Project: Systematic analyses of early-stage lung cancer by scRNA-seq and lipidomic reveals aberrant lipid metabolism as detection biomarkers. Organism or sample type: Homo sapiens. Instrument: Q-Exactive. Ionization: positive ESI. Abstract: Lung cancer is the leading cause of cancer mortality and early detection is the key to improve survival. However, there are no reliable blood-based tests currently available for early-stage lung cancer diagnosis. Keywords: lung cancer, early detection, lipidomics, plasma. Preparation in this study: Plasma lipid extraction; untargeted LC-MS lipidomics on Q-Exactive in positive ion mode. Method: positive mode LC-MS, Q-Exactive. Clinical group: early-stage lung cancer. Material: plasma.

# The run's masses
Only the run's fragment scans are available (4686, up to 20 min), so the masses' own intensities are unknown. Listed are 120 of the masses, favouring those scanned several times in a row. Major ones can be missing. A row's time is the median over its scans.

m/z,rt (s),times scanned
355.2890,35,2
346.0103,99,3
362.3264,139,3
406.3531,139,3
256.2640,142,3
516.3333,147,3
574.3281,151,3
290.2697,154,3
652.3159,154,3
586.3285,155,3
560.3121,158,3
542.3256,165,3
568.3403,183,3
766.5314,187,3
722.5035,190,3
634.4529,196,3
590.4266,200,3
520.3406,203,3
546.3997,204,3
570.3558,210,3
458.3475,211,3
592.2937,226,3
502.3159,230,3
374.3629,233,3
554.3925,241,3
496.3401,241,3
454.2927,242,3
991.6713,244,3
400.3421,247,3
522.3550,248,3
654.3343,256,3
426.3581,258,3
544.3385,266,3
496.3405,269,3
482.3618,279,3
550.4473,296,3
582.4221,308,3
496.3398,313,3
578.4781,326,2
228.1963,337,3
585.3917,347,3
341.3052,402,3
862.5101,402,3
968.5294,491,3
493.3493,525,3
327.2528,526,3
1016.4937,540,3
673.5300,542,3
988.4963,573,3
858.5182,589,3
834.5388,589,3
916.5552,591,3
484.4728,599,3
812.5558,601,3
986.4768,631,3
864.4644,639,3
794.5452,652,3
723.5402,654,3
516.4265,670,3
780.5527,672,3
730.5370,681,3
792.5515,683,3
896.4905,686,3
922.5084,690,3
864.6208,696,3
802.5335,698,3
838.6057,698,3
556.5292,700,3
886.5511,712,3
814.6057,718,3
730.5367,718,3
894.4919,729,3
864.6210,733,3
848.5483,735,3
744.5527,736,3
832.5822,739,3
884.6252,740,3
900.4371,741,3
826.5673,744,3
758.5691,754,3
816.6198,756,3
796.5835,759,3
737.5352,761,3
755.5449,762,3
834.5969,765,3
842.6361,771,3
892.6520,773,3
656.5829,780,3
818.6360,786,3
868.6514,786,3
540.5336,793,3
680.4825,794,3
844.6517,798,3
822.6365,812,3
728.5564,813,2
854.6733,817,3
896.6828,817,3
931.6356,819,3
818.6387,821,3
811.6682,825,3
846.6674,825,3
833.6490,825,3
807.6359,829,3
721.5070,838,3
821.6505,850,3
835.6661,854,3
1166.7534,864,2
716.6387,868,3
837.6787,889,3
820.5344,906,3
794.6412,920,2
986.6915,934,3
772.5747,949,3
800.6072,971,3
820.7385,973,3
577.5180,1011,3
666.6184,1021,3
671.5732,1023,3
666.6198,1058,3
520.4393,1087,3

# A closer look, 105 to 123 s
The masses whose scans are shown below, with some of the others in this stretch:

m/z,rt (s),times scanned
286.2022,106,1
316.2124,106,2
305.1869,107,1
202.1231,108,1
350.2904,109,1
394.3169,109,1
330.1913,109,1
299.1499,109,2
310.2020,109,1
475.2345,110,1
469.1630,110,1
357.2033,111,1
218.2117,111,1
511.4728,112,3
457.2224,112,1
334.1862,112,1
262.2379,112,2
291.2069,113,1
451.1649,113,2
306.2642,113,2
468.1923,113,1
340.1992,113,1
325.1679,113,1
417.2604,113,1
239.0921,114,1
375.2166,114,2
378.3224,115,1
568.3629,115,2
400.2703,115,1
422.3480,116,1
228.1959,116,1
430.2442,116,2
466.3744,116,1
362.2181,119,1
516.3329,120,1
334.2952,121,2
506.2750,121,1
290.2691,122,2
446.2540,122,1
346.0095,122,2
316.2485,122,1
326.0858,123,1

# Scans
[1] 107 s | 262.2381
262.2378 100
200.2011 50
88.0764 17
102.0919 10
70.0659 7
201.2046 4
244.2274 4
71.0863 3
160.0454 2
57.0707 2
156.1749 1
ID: Likely 2-[2-(2-hydroxyethoxy)ethyl-octylamino]ethanol, CCCCCCCCN(CCO)CCOCCO (C14H31NO3, [M+H]+). Class: Organonitrogen compounds.
Candidates for C14H31NO3 [M+H]+, with the chance of each:
- 2-[2-(2-hydroxyethoxy)ethyl-octylamino]ethanol, CCCCCCCCN(CCO)CCOCCO (0.70)
- something else (0.30)
Fragment ions:
- m/z 262.2378 precursor
- m/z 244.2274 C14H30NO2+ (H2O lost)
- m/z 200.2011 C12H26NO+ (C2H6O2 lost)
- m/z 102.0919 C5H12NO+
- m/z 88.0764 C4H10NO+
- m/z 71.0863 C5H11+
- m/z 70.0659 C4H8N+

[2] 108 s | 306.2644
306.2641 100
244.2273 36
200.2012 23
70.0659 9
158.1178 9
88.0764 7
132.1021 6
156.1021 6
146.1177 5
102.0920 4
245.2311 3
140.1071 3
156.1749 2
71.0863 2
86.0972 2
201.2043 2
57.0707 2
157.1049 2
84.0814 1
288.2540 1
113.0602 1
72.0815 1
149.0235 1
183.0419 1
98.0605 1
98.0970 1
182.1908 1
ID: Tentatively 2-[2-[2-(2-hydroxyethoxy)ethyl-octylamino]ethoxy]ethanol, CCCCCCCCN(CCOCCO)CCOCCO (C16H35NO4, [M+H]+).
Candidates for C16H35NO4 [M+H]+, with the chance of each:
- 2-[2-[2-(2-hydroxyethoxy)ethyl-octylamino]ethoxy]ethanol, CCCCCCCCN(CCOCCO)CCOCCO (0.58)
- something else (0.42)
Fragment ions:
- m/z 306.2641 precursor
- m/z 244.2273 C14H30NO2+ (C2H6O2 lost)
- m/z 200.2012 C12H26NO+
- m/z 158.1178 C8H16NO2+
- m/z 156.1749 C10H22N+
- m/z 156.1021 C8H14NO2+
- m/z 146.1177 C7H16NO2+
- m/z 140.1071 C8H14NO+
- m/z 132.1021 C6H14NO2+
- m/z 102.0920 C5H12NO+
- m/z 88.0764 C4H10NO+
- m/z 86.0972 C5H12N+
- m/z 71.0863 C5H11+
- m/z 70.0659 C4H8N+
- m/z 57.0707 C4H9+

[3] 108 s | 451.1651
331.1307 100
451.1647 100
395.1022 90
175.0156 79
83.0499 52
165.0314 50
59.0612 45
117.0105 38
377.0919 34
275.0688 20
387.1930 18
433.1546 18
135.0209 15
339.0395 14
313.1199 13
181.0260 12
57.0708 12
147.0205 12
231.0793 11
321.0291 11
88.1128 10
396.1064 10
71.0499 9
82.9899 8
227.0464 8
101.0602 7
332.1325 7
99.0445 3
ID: Tentative composition C19H33O8P2+.
Fragment ions:
- m/z 451.1647 precursor
- m/z 433.1546 C19H31O7P2+ (H2O lost)
- m/z 395.1022 C15H25O8P2+ (C4H8 lost)
- m/z 377.0919 C15H23O7P2+ (C4H10O lost)
- m/z 339.0395 C11H17O8P2+
- m/z 321.0291 C11H15O7P2+
- m/z 313.1199 C15H22O5P+
- m/z 231.0793 C10H16O4P+
- m/z 227.0464 C10H12O4P+
- m/z 181.0260 C5H10O5P+
- m/z 175.0156 C6H8O4P+
- m/z 165.0314 C5H10O4P+
- m/z 147.0205 C5H8O3P+
- m/z 135.0209 C4H8O3P+
- m/z 101.0602 C5H9O2+
- m/z 83.0499 C5H7O+
- m/z 82.9899 H4O3P+
- m/z 71.0499 C4H7O+
- m/z 57.0708 C4H9+

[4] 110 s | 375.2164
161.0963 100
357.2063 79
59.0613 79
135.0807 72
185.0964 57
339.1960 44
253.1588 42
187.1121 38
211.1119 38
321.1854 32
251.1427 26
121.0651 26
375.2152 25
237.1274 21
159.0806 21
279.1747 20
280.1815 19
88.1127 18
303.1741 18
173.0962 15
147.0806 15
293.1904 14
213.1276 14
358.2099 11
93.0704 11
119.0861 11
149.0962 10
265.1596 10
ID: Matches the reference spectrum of methylprednisolone. Formula C22H30O5, ion [M+H]+, structure CC1CC2C(C(O)CC3(C)C2CCC3(O)C(=O)CO)C2(C)C=CC(=O)C=C12. Ambiguous: CC1=C2CC(=O)C=CC2(C)C2C(O)CC3(C)C(CCC3(O)C(=O)CO)C2C1 fits too. Class: Lipids and lipid-like molecules / Steroids and steroid derivatives.
Fragment ions:
- m/z 375.2152 precursor
- m/z 357.2063 C22H29O4+ (H2O lost)
- m/z 339.1960 C22H27O3+ (2 H2O lost)
- m/z 321.1854 C22H25O2+ (3 H2O lost)
- m/z 303.1741 C22H23O+
- m/z 293.1904 C21H25O+
- m/z 279.1747 C20H23O+
- m/z 265.1596 C19H21O+
- m/z 253.1588 C18H21O+
- m/z 213.1276 C15H17O+
- m/z 211.1119 C15H15O+
- m/z 187.1121 C13H15O+
- m/z 185.0964 C13H13O+
- m/z 173.0962 C12H13O+
- m/z 161.0963 C11H13O+
- m/z 159.0806 C11H11O+
- m/z 149.0962 C10H13O+
- m/z 147.0806 C10H11O+
- m/z 135.0807 C9H11O+
- m/z 121.0651 C8H9O+
- m/z 119.0861 C9H11+
- m/z 93.0704 C7H9+

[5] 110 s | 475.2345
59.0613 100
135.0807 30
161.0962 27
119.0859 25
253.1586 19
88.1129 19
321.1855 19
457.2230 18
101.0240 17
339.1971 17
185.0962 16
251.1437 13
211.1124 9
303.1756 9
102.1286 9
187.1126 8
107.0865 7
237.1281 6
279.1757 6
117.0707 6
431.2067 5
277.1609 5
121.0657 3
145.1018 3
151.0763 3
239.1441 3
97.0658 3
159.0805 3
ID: Tentatively Methylprednisolone hemisuccinate, CC1CC2C(C(O)CC3(C)C2CCC3(O)C(=O)COC(=O)CCC(=O)O)C2(C)C=CC(=O)C=C12 (C26H34O8, [M+H]+). Class: Steroids and steroid derivatives.
Candidates for C26H34O8 [M+H]+, with the chance of each:
- Methylprednisolone hemisuccinate, CC1CC2C(C(O)CC3(C)C2CCC3(O)C(=O)COC(=O)CCC(=O)O)C2(C)C=CC(=O)C=C12 (0.54)
- CC1CC2C(C(OC(=O)CCC(=O)O)CC3(C)C2CCC3(O)C(=O)CO)C2(C)C=CC(=O)C=C12 (0.10)
- CC1CC2C(C(O)CC3(C)C2CCC3(OC(=O)CCC(=O)O)C(=O)CO)C2(C)C=CC(=O)C=C12 (0.09)
- CC1=CC(=O)C=C2CCC3C(C(O)CC4(C)C3CCC4(O)C(=O)COC(=O)CCC(=O)O)C12C (0.04)
- something else (0.23)
Fragment ions:
- m/z 457.2230 C26H33O7+ (H2O lost)
- m/z 431.2067 C24H31O7+ (C2H4O lost)
- m/z 339.1971 C22H27O3+
- m/z 321.1855 C22H25O2+
- m/z 279.1757 C20H23O+
- m/z 277.1609 C20H21O+
- m/z 253.1586 C18H21O+
- m/z 251.1437 C18H19O+
- m/z 237.1281 C17H17O+
- m/z 211.1124 C15H15O+
- m/z 187.1126 C13H15O+
- m/z 185.0962 C13H13O+
- m/z 161.0962 C11H13O+
- m/z 135.0807 C9H11O+
- m/z 119.0859 C9H11+
- m/z 117.0707 C9H9+
- m/z 107.0865 C8H11+
- m/z 101.0240 C4H5O3+

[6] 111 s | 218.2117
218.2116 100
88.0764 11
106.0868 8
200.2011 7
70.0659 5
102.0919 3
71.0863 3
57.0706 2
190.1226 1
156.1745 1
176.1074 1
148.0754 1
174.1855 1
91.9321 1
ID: Tentatively 2-[2-hydroxyethyl(octyl)amino]ethanol, CCCCCCCCN(CCO)CCO (C12H27NO2, [M+H]+). Class: Organonitrogen compounds.
Candidates, with the chance of each:
- 2-[2-hydroxyethyl(octyl)amino]ethanol, CCCCCCCCN(CCO)CCO as [M+H]+ (0.59)
- Dodecanoic acid, CCCCCCCCCCCC(=O)O as [M+NH4]+ (0.07)
- something else (0.34)
Fragment ions:
- m/z 218.2116 precursor
- m/z 200.2011 C12H26NO+ (H2O lost)
- m/z 174.1855 C10H24NO+ (C2H4O lost)
- m/z 156.1745 C10H22N+ (C2H6O2 lost)
- m/z 106.0868 C4H12NO2+
- m/z 102.0919 C5H12NO+
- m/z 88.0764 C4H10NO+
- m/z 71.0863 C5H11+
- m/z 70.0659 C4H8N+
- m/z 57.0706 C4H9+

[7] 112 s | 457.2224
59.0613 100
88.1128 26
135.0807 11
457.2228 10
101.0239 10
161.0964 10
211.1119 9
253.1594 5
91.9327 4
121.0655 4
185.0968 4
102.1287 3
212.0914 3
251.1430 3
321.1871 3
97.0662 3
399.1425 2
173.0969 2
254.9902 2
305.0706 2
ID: Appears at about the same time as scan 5, and the two masses fit one molecule, C26H34O8, as [M+H]+ there and [M+H-H2O]+ here. The ion is then C26H33O7+.

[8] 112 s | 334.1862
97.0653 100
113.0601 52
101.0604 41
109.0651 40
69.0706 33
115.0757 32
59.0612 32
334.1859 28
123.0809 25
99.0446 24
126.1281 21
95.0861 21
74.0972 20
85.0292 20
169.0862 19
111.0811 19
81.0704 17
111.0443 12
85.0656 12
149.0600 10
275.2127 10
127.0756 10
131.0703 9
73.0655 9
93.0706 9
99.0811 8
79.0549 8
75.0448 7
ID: Composition C15H28NO7+; not identified further.
Fragment ions:
- m/z 334.1859 precursor
- m/z 169.0862 C9H13O3+
- m/z 149.0600 C9H9O2+
- m/z 131.0703 C6H11O3+
- m/z 127.0756 C7H11O2+
- m/z 123.0809 C8H11O+
- m/z 115.0757 C6H11O2+
- m/z 113.0601 C6H9O2+
- m/z 111.0811 C7H11O+
- m/z 111.0443 C6H7O2+
- m/z 109.0651 C7H9O+
- m/z 101.0604 C5H9O2+
- m/z 99.0811 C6H11O+
- m/z 99.0446 C5H7O2+
- m/z 97.0653 C6H9O+
- m/z 95.0861 C7H11+
- m/z 93.0706 C7H9+
- m/z 85.0656 C5H9O+
- m/z 85.0292 C4H5O2+
- m/z 81.0704 C6H9+
- m/z 79.0549 C6H7+
- m/z 75.0448 C3H7O2+
- m/z 73.0655 C4H9O+
- m/z 69.0706 C5H9+

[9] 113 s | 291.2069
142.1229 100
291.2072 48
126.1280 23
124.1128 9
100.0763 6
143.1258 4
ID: C17H27N2O2+; most likely C17H26N2O2 as [M+H]+. No structure assigned.
Candidates for C17H26N2O2 [M+H]+, with the chance of each:
- 3-Hydroxy Ropivacaine, CCCN1CCCCC1C(=O)Nc1c(C)ccc(O)c1C (0.09)
- CCC[N+]1([O-])CCCCC1C(=O)Nc1c(C)cccc1C (in silico) (0.04)
- something else (0.87)
Fragment ions:
- m/z 291.2072 precursor
- m/z 142.1229 C8H16NO+
- m/z 126.1280 C8H16N+
- m/z 124.1128 C8H14N+
- m/z 100.0763 C5H10NO+

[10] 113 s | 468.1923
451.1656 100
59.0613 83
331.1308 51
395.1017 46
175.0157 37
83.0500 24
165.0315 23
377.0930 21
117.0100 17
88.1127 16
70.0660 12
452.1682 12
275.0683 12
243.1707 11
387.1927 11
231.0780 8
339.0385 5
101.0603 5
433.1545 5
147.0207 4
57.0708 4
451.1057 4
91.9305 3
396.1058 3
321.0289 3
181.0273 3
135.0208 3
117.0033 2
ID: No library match. Tentative formulas, best first: C28H26N3O4+, score 0.74; C20H30N5O6S+, score 0.10. If C28H26N3O4+: fragments: 451.1656 C28H23N2O4+, 433.1545 C28H21N2O3+, 395.1017 C24H15N2O4+, 231.0780 C12H11N2O3+, 165.0315 C7H5N2O3+, 101.0603 C5H9O2+, 88.1127 C5H14N+, 83.0500 C5H7O+, 70.0660 C4H8N+, 59.0613 C2H7N2+. Neutral losses: NH3 to 451.1656.

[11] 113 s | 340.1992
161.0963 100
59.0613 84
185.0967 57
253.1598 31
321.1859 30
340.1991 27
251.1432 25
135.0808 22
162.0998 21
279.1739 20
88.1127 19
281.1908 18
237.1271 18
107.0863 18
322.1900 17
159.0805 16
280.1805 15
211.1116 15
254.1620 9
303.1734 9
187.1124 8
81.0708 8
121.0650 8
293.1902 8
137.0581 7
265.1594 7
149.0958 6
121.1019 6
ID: Tentative composition C22H27O3+. What was isolated is the M+1 isotope of that ion.

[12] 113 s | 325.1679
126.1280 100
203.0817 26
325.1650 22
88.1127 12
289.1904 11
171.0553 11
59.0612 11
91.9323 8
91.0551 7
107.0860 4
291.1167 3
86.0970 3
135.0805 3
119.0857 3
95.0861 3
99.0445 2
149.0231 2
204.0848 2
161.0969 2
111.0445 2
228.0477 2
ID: Tentative composition C17H26ClN2O2+.
Candidates for C17H25ClN2O2 [M+H]+, with the chance of each:
- CCCN1CCCCC1C(=O)Nc1c(C)cc(Cl)c(O)c1C (in silico) (0.06)
- CCC1CCCCN1CC(=O)Nc1cc(C)c(Cl)cc1OC (0.05)
- something else (0.89)
Fragment ions:
- m/z 289.1904 C17H25N2O2+ (HCl lost)
- m/z 126.1280 C8H16N+
- m/z 91.0551 C7H7+
- m/z 88.1127 C5H14N+
- m/z 59.0612 C2H7N2+

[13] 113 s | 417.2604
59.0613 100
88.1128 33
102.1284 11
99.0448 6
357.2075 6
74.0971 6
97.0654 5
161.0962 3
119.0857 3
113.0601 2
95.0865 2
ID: Tentative composition C23H38NaO5+. This spectrum alone may not be enough to confirm it. Much of the strong signal is not assigned to this ion.

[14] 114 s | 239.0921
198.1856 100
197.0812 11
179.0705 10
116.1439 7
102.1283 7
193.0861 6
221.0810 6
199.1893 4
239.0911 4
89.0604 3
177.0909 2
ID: C12H15O5+; most likely C12H14O5 as [M+H]+. No structure assigned. Much of the strong signal is not assigned to this ion.

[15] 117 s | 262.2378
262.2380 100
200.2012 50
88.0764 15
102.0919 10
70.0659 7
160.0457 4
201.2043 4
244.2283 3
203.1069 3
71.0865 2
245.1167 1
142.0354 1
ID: Tentatively 2-[2-(2-hydroxyethoxy)ethyl-octylamino]ethanol, CCCCCCCCN(CCO)CCOCCO (C14H31NO3, [M+H]+). Class: Organonitrogen compounds.
Candidates for C14H31NO3 [M+H]+, with the chance of each:
- 2-[2-(2-hydroxyethoxy)ethyl-octylamino]ethanol, CCCCCCCCN(CCO)CCOCCO (0.70)
- something else (0.30)
Fragment ions:
- m/z 262.2380 precursor
- m/z 244.2283 C14H30NO2+ (H2O lost)
- m/z 200.2012 C12H26NO+ (C2H6O2 lost)
- m/z 102.0919 C5H12NO+
- m/z 88.0764 C4H10NO+
- m/z 71.0865 C5H11+
- m/z 70.0659 C4H8N+

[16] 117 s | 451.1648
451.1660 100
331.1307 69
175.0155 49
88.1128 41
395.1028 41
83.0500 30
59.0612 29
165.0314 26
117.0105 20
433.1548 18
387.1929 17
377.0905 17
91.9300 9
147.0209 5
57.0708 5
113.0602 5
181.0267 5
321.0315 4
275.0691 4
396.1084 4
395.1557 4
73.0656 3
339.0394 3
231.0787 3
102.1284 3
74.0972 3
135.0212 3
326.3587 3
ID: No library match. Tentative formulas, best first: C23H24ClN6O2+, score 0.31; C21H28N2O7P+, score 0.22. Neutral losses: H2O to 433.1548, C4H8 to 395.1028. By mass alone: 88.1128 C5H14N+, 59.0612 C2H7N2+, 57.0708 C4H9+.

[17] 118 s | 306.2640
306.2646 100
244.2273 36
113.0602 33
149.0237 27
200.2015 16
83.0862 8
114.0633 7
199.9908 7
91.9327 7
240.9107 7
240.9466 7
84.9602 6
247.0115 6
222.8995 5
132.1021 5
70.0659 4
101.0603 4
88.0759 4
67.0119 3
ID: C16H36NO4+; most likely C16H35NO4 as [M+H]+. No structure assigned.
Candidates for C16H35NO4 [M+H]+, with the chance of each:
- 2-[2-[2-(2-hydroxyethoxy)ethyl-octylamino]ethoxy]ethanol, CCCCCCCCN(CCOCCO)CCOCCO (0.32)
- OCCCCCCCCCCN(CCO)CCOCCO (in silico) (0.04)
- something else (0.64)
Fragment ions:
- m/z 306.2646 precursor
- m/z 244.2273 C14H30NO2+ (C2H6O2 lost)
- m/z 200.2015 C12H26NO+
- m/z 132.1021 C6H14NO2+
- m/z 113.0602 C6H9O2+
- m/z 101.0603 C5H9O2+
- m/z 88.0759 C4H10NO+
- m/z 83.0862 C6H11+
- m/z 70.0659 C4H8N+

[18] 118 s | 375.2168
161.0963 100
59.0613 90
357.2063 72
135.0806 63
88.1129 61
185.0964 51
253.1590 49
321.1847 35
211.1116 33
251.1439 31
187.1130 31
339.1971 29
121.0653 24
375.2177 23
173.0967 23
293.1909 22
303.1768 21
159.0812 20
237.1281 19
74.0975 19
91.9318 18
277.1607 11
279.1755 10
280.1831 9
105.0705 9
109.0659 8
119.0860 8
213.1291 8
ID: Tentatively methylprednisolone, CC1CC2C(C(O)CC3(C)C2CCC3(O)C(=O)CO)C2(C)C=CC(=O)C=C12 (C22H30O5, [M+H]+). Class: Steroids and steroid derivatives.
Candidates for C22H30O5 [M+H]+, with the chance of each:
- methylprednisolone, CC1CC2C(C(O)CC3(C)C2CCC3(O)C(=O)CO)C2(C)C=CC(=O)C=C12 (0.57)
- C=C1CC2(C)C(=CC1=O)CCC1C2C(O)CC2(C)C1CCC2(O)C(=O)CO (0.09)
- CC1=CC(=O)C=C2CCC3C(C(O)CC4(C)C3CCC4(O)C(=O)CO)C12C (0.05)
- something else (0.29)
Fragment ions:
- m/z 375.2177 precursor
- m/z 357.2063 C22H29O4+ (H2O lost)
- m/z 339.1971 C22H27O3+ (2 H2O lost)
- m/z 321.1847 C22H25O2+ (3 H2O lost)
- m/z 303.1768 C22H23O+
- m/z 293.1909 C21H25O+
- m/z 279.1755 C20H23O+
- m/z 277.1607 C20H21O+
- m/z 253.1590 C18H21O+
- m/z 213.1291 C15H17O+
- m/z 211.1116 C15H15O+
- m/z 187.1130 C13H15O+
- m/z 185.0964 C13H13O+
- m/z 173.0967 C12H13O+
- m/z 161.0963 C11H13O+
- m/z 159.0812 C11H11O+
- m/z 135.0806 C9H11O+
- m/z 121.0653 C8H9O+
- m/z 119.0860 C9H11+
- m/z 109.0659 C7H9O+
- m/z 105.0705 C8H9+

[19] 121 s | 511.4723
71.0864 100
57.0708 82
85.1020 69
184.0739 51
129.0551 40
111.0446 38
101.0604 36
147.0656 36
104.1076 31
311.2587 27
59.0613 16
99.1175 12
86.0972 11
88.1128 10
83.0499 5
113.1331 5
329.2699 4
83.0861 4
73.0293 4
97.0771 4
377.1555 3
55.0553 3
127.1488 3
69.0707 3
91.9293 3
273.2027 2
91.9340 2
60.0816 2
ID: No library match. No confident formula. By mass alone: 104.1076 C5H14NO+, 99.1175 C7H15+, 88.1128 C5H14N+, 86.0972 C5H12N+, 85.1020 C6H13+, 71.0864 C5H11+, 59.0613 C2H7N2+, 57.0708 C4H9+. Possible markers: 104.1076 (choline).

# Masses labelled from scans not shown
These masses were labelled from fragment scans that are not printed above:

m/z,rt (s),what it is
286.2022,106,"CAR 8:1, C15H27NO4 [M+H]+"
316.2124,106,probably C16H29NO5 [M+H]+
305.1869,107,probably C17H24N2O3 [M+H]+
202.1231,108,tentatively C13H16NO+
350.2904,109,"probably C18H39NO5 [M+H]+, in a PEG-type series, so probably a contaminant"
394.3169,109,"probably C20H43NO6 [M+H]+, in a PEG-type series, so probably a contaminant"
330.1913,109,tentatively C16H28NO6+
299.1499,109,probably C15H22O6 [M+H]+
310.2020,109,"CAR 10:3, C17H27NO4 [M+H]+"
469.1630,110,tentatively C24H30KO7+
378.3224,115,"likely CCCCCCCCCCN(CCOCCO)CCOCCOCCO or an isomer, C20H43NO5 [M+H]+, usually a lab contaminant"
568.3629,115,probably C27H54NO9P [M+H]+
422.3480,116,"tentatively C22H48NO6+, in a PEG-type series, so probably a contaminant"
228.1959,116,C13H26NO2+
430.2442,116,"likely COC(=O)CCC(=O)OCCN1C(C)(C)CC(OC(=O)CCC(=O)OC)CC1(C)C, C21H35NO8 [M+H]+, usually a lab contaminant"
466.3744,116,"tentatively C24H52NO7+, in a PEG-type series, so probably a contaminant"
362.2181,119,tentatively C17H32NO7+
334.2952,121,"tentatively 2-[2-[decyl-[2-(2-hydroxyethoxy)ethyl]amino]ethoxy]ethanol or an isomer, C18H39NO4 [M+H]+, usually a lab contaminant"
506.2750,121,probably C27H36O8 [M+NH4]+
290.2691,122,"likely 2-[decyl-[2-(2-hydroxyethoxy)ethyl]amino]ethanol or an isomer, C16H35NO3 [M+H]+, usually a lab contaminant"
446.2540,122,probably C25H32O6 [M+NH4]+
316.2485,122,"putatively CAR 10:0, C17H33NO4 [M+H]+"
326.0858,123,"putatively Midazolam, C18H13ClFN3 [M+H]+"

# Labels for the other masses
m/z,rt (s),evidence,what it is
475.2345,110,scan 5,"tentatively Methylprednisolone hemisuccinate, C26H34O8 [M+H]+"
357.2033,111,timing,probably [M+H-H2O]+ of the molecule that gives 375.2166 (putatively methylprednisolone or an isomer)
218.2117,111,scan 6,"tentatively 2-[2-hydroxyethyl(octyl)amino]ethanol, C12H27NO2 [M+H]+, usually a lab contaminant"
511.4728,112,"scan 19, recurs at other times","unknown (perhaps background, or a peak's tail)"
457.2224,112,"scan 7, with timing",probably [M+H-H2O]+ of the molecule that gives 475.2345 (tentatively Methylprednisolone hemisuccinate)
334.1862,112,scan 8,C15H28NO7+
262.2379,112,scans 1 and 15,"likely 2-[2-(2-hydroxyethoxy)ethyl-octylamino]ethanol, C14H31NO3 [M+H]+, usually a lab contaminant"
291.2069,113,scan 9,probably C17H26N2O2 [M+H]+
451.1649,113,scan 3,tentatively C19H33O8P2+
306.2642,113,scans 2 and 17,"tentatively 2-[2-[2-(2-hydroxyethoxy)ethyl-octylamino]ethoxy]ethanol, C16H35NO4 [M+H]+, usually a lab contaminant"
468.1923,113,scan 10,unknown
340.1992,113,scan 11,perhaps an isotope peak of C22H27O3+
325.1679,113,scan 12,tentatively C17H26ClN2O2+
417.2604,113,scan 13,tentatively C23H38NaO5+ (the spectrum may be mixed)
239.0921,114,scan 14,probably C12H14O5 [M+H]+ (the spectrum may be mixed)
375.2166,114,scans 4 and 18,"putatively methylprednisolone or an isomer, C22H30O5 [M+H]+"
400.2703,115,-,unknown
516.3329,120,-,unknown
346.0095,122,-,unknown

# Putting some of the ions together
- At 110 s, 2 masses probably come from one molecule, tentatively Methylprednisolone hemisuccinate (C26H34O8): 475.2345 [M+H]+ and 457.2224 [M+H-H2O]+.
- At 114 s, 2 masses probably come from one molecule, putatively methylprednisolone or an isomer (C22H30O5): 375.2166 [M+H]+ and 357.2033 [M+H-H2O]+.